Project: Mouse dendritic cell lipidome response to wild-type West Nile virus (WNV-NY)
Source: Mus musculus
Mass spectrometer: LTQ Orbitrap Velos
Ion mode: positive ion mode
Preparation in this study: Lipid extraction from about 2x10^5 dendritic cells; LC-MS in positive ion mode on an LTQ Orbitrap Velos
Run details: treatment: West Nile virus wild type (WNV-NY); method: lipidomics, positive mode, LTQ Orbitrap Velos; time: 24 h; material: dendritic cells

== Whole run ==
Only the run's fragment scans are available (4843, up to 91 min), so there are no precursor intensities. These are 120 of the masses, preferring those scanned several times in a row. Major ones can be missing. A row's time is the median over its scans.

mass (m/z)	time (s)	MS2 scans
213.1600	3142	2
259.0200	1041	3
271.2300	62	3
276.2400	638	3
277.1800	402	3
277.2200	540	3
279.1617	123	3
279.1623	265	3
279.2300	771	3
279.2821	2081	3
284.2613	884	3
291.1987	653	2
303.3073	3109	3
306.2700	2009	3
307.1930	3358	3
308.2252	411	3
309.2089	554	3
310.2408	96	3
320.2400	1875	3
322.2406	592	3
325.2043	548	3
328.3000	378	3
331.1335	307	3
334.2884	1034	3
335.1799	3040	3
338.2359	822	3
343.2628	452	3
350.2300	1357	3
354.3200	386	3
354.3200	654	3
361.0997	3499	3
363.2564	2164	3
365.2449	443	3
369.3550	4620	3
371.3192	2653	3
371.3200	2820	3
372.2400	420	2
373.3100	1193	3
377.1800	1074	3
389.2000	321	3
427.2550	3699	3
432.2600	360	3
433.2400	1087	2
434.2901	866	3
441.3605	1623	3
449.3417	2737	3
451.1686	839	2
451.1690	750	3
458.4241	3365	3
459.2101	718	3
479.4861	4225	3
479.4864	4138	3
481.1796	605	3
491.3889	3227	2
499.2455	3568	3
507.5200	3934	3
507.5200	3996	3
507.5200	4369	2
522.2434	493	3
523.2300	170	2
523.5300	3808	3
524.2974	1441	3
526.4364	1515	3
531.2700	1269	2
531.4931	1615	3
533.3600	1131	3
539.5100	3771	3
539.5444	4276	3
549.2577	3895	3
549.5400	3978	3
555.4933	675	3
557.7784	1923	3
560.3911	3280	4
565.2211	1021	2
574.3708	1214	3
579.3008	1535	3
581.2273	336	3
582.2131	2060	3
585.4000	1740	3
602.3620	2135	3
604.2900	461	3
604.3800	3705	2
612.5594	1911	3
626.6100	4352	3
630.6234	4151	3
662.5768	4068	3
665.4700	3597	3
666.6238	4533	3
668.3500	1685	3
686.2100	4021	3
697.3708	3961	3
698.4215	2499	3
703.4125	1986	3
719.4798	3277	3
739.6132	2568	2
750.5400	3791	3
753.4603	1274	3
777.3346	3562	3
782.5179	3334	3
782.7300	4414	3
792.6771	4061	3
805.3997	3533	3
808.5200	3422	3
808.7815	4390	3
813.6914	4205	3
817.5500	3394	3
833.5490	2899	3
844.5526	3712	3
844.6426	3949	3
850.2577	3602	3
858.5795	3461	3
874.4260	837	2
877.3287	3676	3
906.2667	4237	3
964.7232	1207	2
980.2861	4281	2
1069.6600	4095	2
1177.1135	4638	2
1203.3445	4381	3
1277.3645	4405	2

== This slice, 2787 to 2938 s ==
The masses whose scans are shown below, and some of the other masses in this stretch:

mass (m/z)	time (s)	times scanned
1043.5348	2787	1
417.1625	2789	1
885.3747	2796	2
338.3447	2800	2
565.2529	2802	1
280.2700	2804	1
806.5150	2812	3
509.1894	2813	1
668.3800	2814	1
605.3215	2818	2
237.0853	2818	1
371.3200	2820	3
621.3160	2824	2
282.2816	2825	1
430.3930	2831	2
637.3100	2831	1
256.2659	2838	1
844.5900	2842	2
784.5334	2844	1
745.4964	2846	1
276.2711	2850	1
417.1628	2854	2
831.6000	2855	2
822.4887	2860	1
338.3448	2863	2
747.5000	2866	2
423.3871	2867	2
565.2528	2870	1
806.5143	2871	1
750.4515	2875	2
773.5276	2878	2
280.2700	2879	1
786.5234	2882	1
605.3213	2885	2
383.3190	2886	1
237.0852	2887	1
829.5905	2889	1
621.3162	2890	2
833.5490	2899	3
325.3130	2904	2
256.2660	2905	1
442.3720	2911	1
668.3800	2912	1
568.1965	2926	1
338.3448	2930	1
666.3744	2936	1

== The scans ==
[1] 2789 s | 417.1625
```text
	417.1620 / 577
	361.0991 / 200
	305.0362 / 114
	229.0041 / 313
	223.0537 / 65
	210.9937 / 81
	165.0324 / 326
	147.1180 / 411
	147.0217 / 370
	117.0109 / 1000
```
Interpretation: Tentatively CC(C)(C)c1ccc(OP2OCC3(COP(O)OC3)CO2)c(C(C)(C)C)c1 or a related isomer (C19H30O6P2, [M+H]+).
Ranked candidates for C19H30O6P2 [M+H]+: CC(C)(C)c1ccc(OP2OCC3(COP(O)OC3)CO2)c(C(C)(C)C)c1 (0.34); CC(C)(C)c1cccc(C(C)(C)C)c1OP1OCC2(COP(O)OC2)CO1 (in silico) (0.03); none of these (0.63)
Annotated peaks: 147.0217 = C5H8O3P+; 147.1180 = C11H15+; 210.9937 = C5H9O5P2+; 223.0537 = C11H12O3P+; 229.0041 = C5H11O6P2+; 305.0362 = C11H15O6P2+; 361.0991 = C15H23O6P2+ (C4H8 lost); 417.1620 = C19H31O6P2+ precursor

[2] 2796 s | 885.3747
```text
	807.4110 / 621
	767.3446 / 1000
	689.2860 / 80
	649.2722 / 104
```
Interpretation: Best ion formula, uncertain: C53H59O8P2+. A better scan would help confirm this.

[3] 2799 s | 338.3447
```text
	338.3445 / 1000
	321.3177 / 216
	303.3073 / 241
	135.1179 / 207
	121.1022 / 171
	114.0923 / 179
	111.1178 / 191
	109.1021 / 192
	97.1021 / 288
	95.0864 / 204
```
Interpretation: [M+H]+ of FA 22:1 amide, C22H43NO.
Annotated peaks: 95.0864 = C7H11+; 97.1021 = C7H13+; 109.1021 = C8H13+; 111.1178 = C8H15+; 114.0923 = C6H12NO+; 121.1022 = C9H13+; 135.1179 = C10H15+; 303.3073 = C22H39+ (H2O + NH3 lost); 321.3177 = C22H41O+ (NH3 lost); 338.3445 = C22H44NO+ precursor

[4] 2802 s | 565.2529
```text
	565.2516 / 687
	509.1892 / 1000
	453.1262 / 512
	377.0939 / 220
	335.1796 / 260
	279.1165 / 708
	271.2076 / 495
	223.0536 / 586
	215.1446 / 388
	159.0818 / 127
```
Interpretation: Best ion formula, uncertain: C29H43O7P2+.
Annotated peaks: 159.0818 = C11H11O+; 215.1446 = C15H19O+; 223.0536 = C11H12O3P+; 271.2076 = C19H27O+; 279.1165 = C15H20O3P+; 335.1796 = C19H28O3P+; 377.0939 = C15H23O7P2+; 453.1262 = C21H27O7P2+; 509.1892 = C25H35O7P2+ (C4H8 lost); 565.2516 = C29H43O7P2+ precursor

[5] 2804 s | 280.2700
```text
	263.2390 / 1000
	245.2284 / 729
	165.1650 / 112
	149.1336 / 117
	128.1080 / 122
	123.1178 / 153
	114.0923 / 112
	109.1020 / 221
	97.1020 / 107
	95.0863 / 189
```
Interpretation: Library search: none. No confident formula.

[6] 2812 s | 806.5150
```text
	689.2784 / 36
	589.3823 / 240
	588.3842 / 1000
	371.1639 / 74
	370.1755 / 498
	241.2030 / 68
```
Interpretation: C48H69N3NaO6+; most likely C48H69N3O6 as [M+Na]+. No structure assigned. A better scan would help confirm this.
Annotated peaks: 370.1755 = C18H25N3NaO4+

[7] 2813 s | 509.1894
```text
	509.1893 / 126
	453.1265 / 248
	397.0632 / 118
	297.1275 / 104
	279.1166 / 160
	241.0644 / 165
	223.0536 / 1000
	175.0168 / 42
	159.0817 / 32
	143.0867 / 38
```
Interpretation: Reads as metal adduct ion.

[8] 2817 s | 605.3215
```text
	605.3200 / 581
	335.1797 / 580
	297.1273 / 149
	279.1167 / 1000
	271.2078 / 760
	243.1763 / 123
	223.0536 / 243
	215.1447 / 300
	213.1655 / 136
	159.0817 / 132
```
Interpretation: C33H50O6P2, seen as [M+H]+. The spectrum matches Bis (2,4-di-tert-butylphenyl) pentaerythritol diphosphite, CC(C)(C)c1ccc(OP2OCC3(CO2)COP(Oc2ccc(C(C)(C)C)cc2C(C)(C)C)OC3)c(C(C)(C)C)c1 (MSI level 2).
Annotated peaks: 159.0817 = C11H11O+; 213.1655 = C16H21+; 215.1447 = C15H19O+; 223.0536 = C11H12O3P+; 243.1763 = C17H23O+; 271.2078 = C19H27O+; 279.1167 = C15H20O3P+; 335.1797 = C19H28O3P+; 605.3200 = C33H51O6P2+ precursor

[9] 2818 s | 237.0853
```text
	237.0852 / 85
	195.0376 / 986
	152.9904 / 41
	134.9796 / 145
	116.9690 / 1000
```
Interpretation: Probably not a sample metabolite as such: calcium adduct ion, CaC8H21O3S+.

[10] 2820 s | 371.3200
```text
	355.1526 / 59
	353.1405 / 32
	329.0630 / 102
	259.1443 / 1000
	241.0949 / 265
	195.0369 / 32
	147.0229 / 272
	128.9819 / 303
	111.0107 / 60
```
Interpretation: Composition C22H43O4+; not identified further. A better scan would help confirm this. Some main peaks are unassigned, so the spectrum may be mixed.

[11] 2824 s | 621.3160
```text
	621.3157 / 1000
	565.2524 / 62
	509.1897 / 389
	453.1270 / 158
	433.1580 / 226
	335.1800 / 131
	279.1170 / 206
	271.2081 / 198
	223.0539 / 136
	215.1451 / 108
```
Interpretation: C33H51O7P2+; most likely C33H50O7P2 as [M+H]+. No structure assigned.
Annotated peaks: 215.1451 = C15H19O+; 223.0539 = C11H12O3P+; 271.2081 = C19H27O+; 279.1170 = C15H20O3P+; 335.1800 = C19H28O3P+; 433.1580 = C19H31O7P2+; 453.1270 = C21H27O7P2+; 509.1897 = C25H35O7P2+; 565.2524 = C29H43O7P2+ (C4H8 lost); 621.3157 = C33H51O7P2+ precursor

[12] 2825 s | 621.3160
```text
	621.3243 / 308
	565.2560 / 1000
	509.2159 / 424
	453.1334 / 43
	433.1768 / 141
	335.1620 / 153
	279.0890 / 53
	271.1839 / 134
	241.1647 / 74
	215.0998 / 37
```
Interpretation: Composition C33H51O7P2+; not identified further. A better scan would help confirm this. Some main peaks are unassigned, so the spectrum may be mixed.

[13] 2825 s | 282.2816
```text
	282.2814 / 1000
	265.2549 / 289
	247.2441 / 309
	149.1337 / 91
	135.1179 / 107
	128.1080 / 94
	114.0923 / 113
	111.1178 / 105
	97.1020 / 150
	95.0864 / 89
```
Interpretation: A weak lead: FA 18:1 amide, C18H35NO, [M+H]+.
Annotated peaks: 95.0864 = C7H11+; 97.1020 = C7H13+; 111.1178 = C8H15+; 114.0923 = C6H12NO+; 128.1080 = C7H14NO+; 135.1179 = C10H15+; 149.1337 = C11H17+; 247.2441 = C18H31+ (H2O + NH3 lost); 265.2549 = C18H33O+ (NH3 lost); 282.2814 = C18H36NO+ precursor

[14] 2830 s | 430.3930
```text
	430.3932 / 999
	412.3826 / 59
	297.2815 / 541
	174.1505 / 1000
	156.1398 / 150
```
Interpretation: C25H52NO4+; most likely C25H51NO4 as [M+H]+. No structure assigned. Class: Fatty Acyls.
Ranked candidates for C25H51NO4 [M+H]+: CCCCCCCCCCCCCCCC(=O)OC(C)CN(CC(C)O)CC(C)O (in silico) (0.17); none of these (0.83)
Annotated peaks: 156.1398 = C9H18NO+; 174.1505 = C9H20NO2+; 297.2815 = C19H37O2+; 412.3826 = C25H50NO3+ (H2O lost); 430.3932 = C25H52NO4+ precursor

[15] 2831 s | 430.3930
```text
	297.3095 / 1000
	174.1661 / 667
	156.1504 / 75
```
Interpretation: Composition C25H52NO4+; not identified further. A better scan would help confirm this. Some main peaks are unassigned, so the spectrum may be mixed.

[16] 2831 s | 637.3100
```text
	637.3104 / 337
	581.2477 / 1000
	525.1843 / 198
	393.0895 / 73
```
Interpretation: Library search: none. Ranked ion formulas (unconfirmed): C33H49O10S+ 0.56. The first would be C33H48O10S as [M+H]+. Under C33H49O10S+: assigned product ions: 581.2477 C29H41O10S+, 525.1843 C25H33O10S+, 393.0895 C15H21O10S+. Neutral losses: C4H8 to 581.2477.

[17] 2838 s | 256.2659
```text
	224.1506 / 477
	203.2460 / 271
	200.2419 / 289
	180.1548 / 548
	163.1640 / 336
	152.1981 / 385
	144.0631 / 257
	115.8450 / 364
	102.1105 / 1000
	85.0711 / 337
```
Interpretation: Best ion formula, uncertain: C16H34NO+. A better scan would help confirm this. Some main peaks are unassigned, so the spectrum may be mixed.

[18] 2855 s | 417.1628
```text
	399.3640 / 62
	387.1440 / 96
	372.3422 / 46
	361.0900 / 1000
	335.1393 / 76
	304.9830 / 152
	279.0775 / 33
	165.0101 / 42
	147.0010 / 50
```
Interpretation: Composition C19H31O6P2+; not identified further. A better scan would help confirm this. Some main peaks are unassigned, so the spectrum may be mixed.

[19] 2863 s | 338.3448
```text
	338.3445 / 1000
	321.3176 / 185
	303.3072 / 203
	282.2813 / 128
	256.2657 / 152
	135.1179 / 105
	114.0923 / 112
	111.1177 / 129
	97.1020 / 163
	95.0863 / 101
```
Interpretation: C22H44NO+; most likely C22H43NO as [M+H]+. No structure assigned. Class: Fatty Acyls.
Annotated peaks: 95.0863 = C7H11+; 97.1020 = C7H13+; 111.1177 = C8H15+; 114.0923 = C6H12NO+; 135.1179 = C10H15+; 256.2657 = C16H34NO+ (C6H10 lost); 282.2813 = C18H36NO+ (C4H8 lost); 303.3072 = C22H39+ (H2O + NH3 lost); 321.3176 = C22H41O+ (NH3 lost); 338.3445 = C22H44NO+ precursor

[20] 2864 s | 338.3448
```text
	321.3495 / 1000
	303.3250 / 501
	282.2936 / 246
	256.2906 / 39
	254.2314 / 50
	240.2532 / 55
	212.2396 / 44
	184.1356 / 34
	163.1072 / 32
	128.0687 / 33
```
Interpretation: Composition C22H44NO+; not identified further. A better scan would help confirm this. Some main peaks are unassigned, so the spectrum may be mixed.

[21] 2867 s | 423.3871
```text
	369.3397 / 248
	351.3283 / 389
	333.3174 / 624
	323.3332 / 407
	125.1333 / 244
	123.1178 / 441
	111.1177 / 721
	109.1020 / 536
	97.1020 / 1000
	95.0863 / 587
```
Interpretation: Best ion formula, uncertain: C27H51O3+.
Annotated peaks: 95.0863 = C7H11+; 97.1020 = C7H13+; 109.1020 = C8H13+; 111.1177 = C8H15+; 123.1178 = C9H15+; 125.1333 = C9H17+; 323.3332 = C22H43O+; 333.3174 = C23H41O+ (C4H10O2 lost); 351.3283 = C23H43O2+ (C4H8O lost); 369.3397 = C23H45O3+ (C4H6 lost)

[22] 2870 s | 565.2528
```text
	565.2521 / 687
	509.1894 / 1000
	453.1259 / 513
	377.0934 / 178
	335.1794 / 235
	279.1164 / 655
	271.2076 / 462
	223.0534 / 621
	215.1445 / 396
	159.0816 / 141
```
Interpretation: Best ion formula, uncertain: C29H43O7P2+.
Annotated peaks: 159.0816 = C11H11O+; 215.1445 = C15H19O+; 223.0534 = C11H12O3P+; 271.2076 = C19H27O+; 279.1164 = C15H20O3P+; 335.1794 = C19H28O3P+; 377.0934 = C15H23O7P2+; 453.1259 = C21H27O7P2+; 509.1894 = C25H35O7P2+ (C4H8 lost); 565.2521 = C29H43O7P2+ precursor

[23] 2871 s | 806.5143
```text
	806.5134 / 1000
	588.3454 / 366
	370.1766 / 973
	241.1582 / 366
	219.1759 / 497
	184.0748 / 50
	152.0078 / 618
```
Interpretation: Tentatively CC(C)Cc1cc(Cn2c(=O)n(Cc3cc(CC(C)C)c(O)c(C(C)(C)C)c3)c(=O)n(Cc3cc(CC(C)C)c(O)c(C(C)(C)C)c3)c2=O)cc(C(C)(C)C)c1O or a related isomer (C48H69N3O6, [M+Na]+).
Annotated peaks: 152.0078 = C3H3N3NaO3+; 184.0748 = C10H11NNaO+; 219.1759 = C15H23O+; 241.1582 = C15H22NaO+; 370.1766 = C18H25N3NaO4+; 588.3454 = C33H47N3NaO5+; 806.5134 = C48H69N3NaO6+ precursor

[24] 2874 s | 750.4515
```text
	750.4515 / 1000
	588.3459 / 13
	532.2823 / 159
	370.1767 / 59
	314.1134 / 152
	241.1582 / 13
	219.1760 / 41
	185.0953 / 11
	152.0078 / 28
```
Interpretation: C44H61N3NaO6+; most likely C44H61N3O6 as [M+Na]+. No structure assigned.
Ranked candidates for C44H61N3O6 [M+Na]+: CC(C)(C)c1cc(Cn2c(=O)n(Cc3cc(C(C)(C)C)c(O)c(C(C)(C)C)c3)c(=O)n(Cc3cc(C(C)(C)C)c(O)c(C(C)(C)C)c3)c2=O)ccc1O (0.24); CCCCc1cc(O)ccc1Cn1c(=O)n(Cc2cc(CCCC)c(O)c(CCCC)c2)c(=O)n(Cc2cc(CCCC)c(O)c(CCCC)c2)c1=O (0.03); none of these (0.73)
Annotated peaks: 152.0078 = C3H3N3NaO3+; 185.0953 = C11H14NaO+; 219.1760 = C15H23O+; 241.1582 = C15H22NaO+; 314.1134 = C14H17N3NaO4+; 370.1767 = C18H25N3NaO4+; 532.2823 = C29H39N3NaO5+; 750.4515 = C44H61N3NaO6+ precursor

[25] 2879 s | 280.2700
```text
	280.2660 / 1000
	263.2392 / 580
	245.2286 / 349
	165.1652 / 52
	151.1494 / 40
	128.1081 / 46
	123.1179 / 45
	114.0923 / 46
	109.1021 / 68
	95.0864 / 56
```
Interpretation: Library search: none. No confident formula.

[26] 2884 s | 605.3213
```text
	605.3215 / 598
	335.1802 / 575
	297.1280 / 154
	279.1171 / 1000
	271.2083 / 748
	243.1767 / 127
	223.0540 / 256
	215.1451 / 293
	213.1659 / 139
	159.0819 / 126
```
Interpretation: Bis (2,4-di-tert-butylphenyl) pentaerythritol diphosphite, C33H50O6P2, [M+H]+, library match (level 2). SMILES CC(C)(C)c1ccc(OP2OCC3(CO2)COP(Oc2ccc(C(C)(C)C)cc2C(C)(C)C)OC3)c(C(C)(C)C)c1.
Annotated peaks: 159.0819 = C11H11O+; 213.1659 = C16H21+; 215.1451 = C15H19O+; 223.0540 = C11H12O3P+; 243.1767 = C17H23O+; 271.2083 = C19H27O+; 279.1171 = C15H20O3P+; 335.1802 = C19H28O3P+; 605.3215 = C33H51O6P2+ precursor

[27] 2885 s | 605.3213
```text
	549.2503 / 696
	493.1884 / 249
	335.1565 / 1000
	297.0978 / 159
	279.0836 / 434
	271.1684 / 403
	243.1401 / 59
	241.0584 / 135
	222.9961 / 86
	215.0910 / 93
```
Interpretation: Likely Bis (2,4-di-tert-butylphenyl) pentaerythritol diphosphite, CC(C)(C)c1ccc(OP2OCC3(CO2)COP(Oc2ccc(C(C)(C)C)cc2C(C)(C)C)OC3)c(C(C)(C)C)c1 (C33H50O6P2, [M+H]+). A better scan would help confirm this.
Ranked candidates for C33H50O6P2 [M+H]+: Bis (2,4-di-tert-butylphenyl) pentaerythritol diphosphite, CC(C)(C)c1ccc(OP2OCC3(CO2)COP(Oc2ccc(C(C)(C)C)cc2C(C)(C)C)OC3)c(C(C)(C)C)c1 (0.73); none of these (0.27)
Annotated peaks: 243.1401 = C16H19O2+; 279.0836 = C21H11O+; 335.1565 = C15H29O4P2+

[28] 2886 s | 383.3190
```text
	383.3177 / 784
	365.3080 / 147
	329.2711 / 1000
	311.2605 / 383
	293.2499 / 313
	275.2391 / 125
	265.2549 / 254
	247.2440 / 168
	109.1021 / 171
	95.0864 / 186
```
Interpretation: Composition C23H43O4+; not identified further.
Annotated peaks: 95.0864 = C7H11+; 109.1021 = C8H13+; 247.2440 = C18H31+; 265.2549 = C18H33O+; 293.2499 = C19H33O2+ (C4H10O2 lost); 311.2605 = C19H35O3+ (C4H8O lost); 329.2711 = C19H37O4+ (C4H6 lost); 365.3080 = C23H41O3+ (H2O lost); 383.3177 = C23H43O4+ precursor

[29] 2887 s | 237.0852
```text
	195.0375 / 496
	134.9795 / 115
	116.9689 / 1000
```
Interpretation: Probably not a sample metabolite as such: calcium adduct ion, CaC8H21O3S+.

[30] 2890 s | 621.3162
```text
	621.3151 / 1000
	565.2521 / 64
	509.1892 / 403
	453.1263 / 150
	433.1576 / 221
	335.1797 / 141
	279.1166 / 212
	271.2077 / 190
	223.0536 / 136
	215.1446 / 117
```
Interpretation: C33H51O7P2+; most likely C33H50O7P2 as [M+H]+. No structure assigned. Class: Benzene and substituted derivatives.
Annotated peaks: 215.1446 = C15H19O+; 223.0536 = C11H12O3P+; 271.2077 = C19H27O+; 279.1166 = C15H20O3P+; 335.1797 = C19H28O3P+; 433.1576 = C19H31O7P2+; 453.1263 = C21H27O7P2+; 509.1892 = C25H35O7P2+; 565.2521 = C29H43O7P2+ (C4H8 lost); 621.3151 = C33H51O7P2+ precursor

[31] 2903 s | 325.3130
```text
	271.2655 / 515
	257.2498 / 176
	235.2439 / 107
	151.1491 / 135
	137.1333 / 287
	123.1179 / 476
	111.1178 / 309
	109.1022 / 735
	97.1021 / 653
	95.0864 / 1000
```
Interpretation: Composition C21H41O2+; not identified further.
Ranked candidates: cyclobutyl heptadecanoate, CCCCCCCCCCCCCCCCC(=O)OC1CCC1 as [M+H]+ (0.18); CCCCCCCCCCCCCCCCC(=O)OC(C)C(C)O as [M+H-H2O]+ (0.03); none of these (0.79)
Annotated peaks: 95.0864 = C7H11+; 97.1021 = C7H13+; 109.1022 = C8H13+; 111.1178 = C8H15+; 123.1179 = C9H15+; 137.1333 = C10H17+; 151.1491 = C11H19+; 235.2439 = C17H31+ (C4H10O2 lost); 257.2498 = C16H33O2+ (C5H8 lost); 271.2655 = C17H35O2+ (C4H6 lost)

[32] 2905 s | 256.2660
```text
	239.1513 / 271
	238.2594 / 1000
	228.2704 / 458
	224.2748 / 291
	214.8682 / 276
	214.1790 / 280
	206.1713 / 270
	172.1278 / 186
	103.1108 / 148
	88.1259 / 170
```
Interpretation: Best ion formula, uncertain: C16H34NO+. Possibly formed in the source. Some main peaks are unassigned, so the spectrum may be mixed.

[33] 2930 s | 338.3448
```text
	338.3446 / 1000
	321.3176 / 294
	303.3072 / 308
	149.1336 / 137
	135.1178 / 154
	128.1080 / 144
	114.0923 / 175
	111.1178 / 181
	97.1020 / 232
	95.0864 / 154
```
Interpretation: C22H44NO+; most likely C22H43NO as [M+H]+. No structure assigned. Class: Fatty Acyls.
Annotated peaks: 95.0864 = C7H11+; 97.1020 = C7H13+; 111.1178 = C8H15+; 114.0923 = C6H12NO+; 128.1080 = C7H14NO+; 135.1178 = C10H15+; 149.1336 = C11H17+; 303.3072 = C22H39+ (H2O + NH3 lost); 321.3176 = C22H41O+ (NH3 lost); 338.3446 = C22H44NO+ precursor

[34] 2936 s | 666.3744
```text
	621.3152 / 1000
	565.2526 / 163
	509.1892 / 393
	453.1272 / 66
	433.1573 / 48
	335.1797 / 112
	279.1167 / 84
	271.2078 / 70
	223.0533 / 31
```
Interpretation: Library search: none. Ranked ion formulas (unconfirmed): C35H58NO7P2+ 0.45. Neutral losses: C2H7N to 621.3152.

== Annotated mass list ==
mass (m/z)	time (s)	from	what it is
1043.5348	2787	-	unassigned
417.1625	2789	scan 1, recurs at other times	tentatively CC(C)(C)c1ccc(OP2OCC3(COP(O)OC3)CO2)c(C(C)(C)C)c1 or an isomer, C19H30O6P2 [M+H]+, usually a lab contaminant (perhaps background, or a peak's tail)
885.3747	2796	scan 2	tentatively C53H59O8P2+
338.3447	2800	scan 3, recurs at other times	FA 22:1 amide, C22H43NO [M+H]+, usually a lab contaminant (perhaps background, or a peak's tail)
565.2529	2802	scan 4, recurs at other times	tentatively C29H43O7P2+ (perhaps background, or a peak's tail)
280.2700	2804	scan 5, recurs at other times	unassigned (perhaps background, or a peak's tail)
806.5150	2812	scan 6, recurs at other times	probably C48H69N3O6 [M+Na]+ (perhaps background, or a peak's tail)
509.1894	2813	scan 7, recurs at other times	probably a metal adduct ion (perhaps background, or a peak's tail)
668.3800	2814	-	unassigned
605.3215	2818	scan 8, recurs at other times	putatively Bis (2,4-di-tert-butylphenyl) pentaerythritol diphosphite, C33H50O6P2 [M+H]+, usually a lab contaminant (perhaps background, or a peak's tail)
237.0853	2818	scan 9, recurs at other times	probably a calcium adduct ion (perhaps background, or a peak's tail)
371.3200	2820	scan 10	probably C22H43O4+ (the spectrum may be mixed)
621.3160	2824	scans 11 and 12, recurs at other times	probably C33H50O7P2 [M+H]+ (perhaps background, or a peak's tail)
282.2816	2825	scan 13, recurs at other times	tentatively FA 18:1 amide, C18H35NO [M+H]+, usually a lab contaminant (perhaps background, or a peak's tail)
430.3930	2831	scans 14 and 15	probably C25H51NO4 [M+H]+
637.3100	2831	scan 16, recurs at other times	unassigned (perhaps background, or a peak's tail)
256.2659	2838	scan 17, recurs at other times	tentatively C16H34NO+ (the spectrum may be mixed) (perhaps background, or a peak's tail)
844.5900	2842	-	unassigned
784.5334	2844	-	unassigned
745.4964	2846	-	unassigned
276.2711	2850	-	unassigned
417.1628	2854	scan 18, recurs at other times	probably C19H31O6P2+ (the spectrum may be mixed) (perhaps background, or a peak's tail)
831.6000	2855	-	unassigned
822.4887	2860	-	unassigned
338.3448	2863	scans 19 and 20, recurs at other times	probably C22H43NO [M+H]+ (perhaps background, or a peak's tail)
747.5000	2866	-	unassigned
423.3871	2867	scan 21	tentatively C27H51O3+
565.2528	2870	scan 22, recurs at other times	tentatively C29H43O7P2+ (perhaps background, or a peak's tail)
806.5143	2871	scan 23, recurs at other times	tentatively CC(C)Cc1cc(Cn2c(=O)n(Cc3cc(CC(C)C)c(O)c(C(C)(C)C)c3)c(=O)n(Cc3cc(CC(C)C)c(O)c(C(C)(C)C)c3)c2=O)cc(C(C)(C)C)c1O or an isomer, C48H69N3O6 [M+Na]+, usually a lab contaminant (perhaps background, or a peak's tail)
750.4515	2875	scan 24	probably C44H61N3O6 [M+Na]+
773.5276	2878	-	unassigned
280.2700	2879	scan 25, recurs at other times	unassigned (perhaps background, or a peak's tail)
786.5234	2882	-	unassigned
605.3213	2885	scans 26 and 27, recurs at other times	putatively Bis (2,4-di-tert-butylphenyl) pentaerythritol diphosphite, C33H50O6P2 [M+H]+, usually a lab contaminant (perhaps background, or a peak's tail)
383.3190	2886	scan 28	C23H43O4+
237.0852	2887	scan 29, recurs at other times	probably a calcium adduct ion (perhaps background, or a peak's tail)
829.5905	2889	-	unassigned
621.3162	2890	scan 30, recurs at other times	probably C33H50O7P2 [M+H]+ (perhaps background, or a peak's tail)
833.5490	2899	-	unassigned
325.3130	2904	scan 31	C21H41O2+
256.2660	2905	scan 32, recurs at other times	tentatively C16H34NO+ (the spectrum may be mixed) (perhaps background, or a peak's tail)
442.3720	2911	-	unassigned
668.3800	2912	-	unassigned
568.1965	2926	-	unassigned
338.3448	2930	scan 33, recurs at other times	probably C22H43NO [M+H]+ (perhaps background, or a peak's tail)
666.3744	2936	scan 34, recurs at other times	unassigned (perhaps background, or a peak's tail)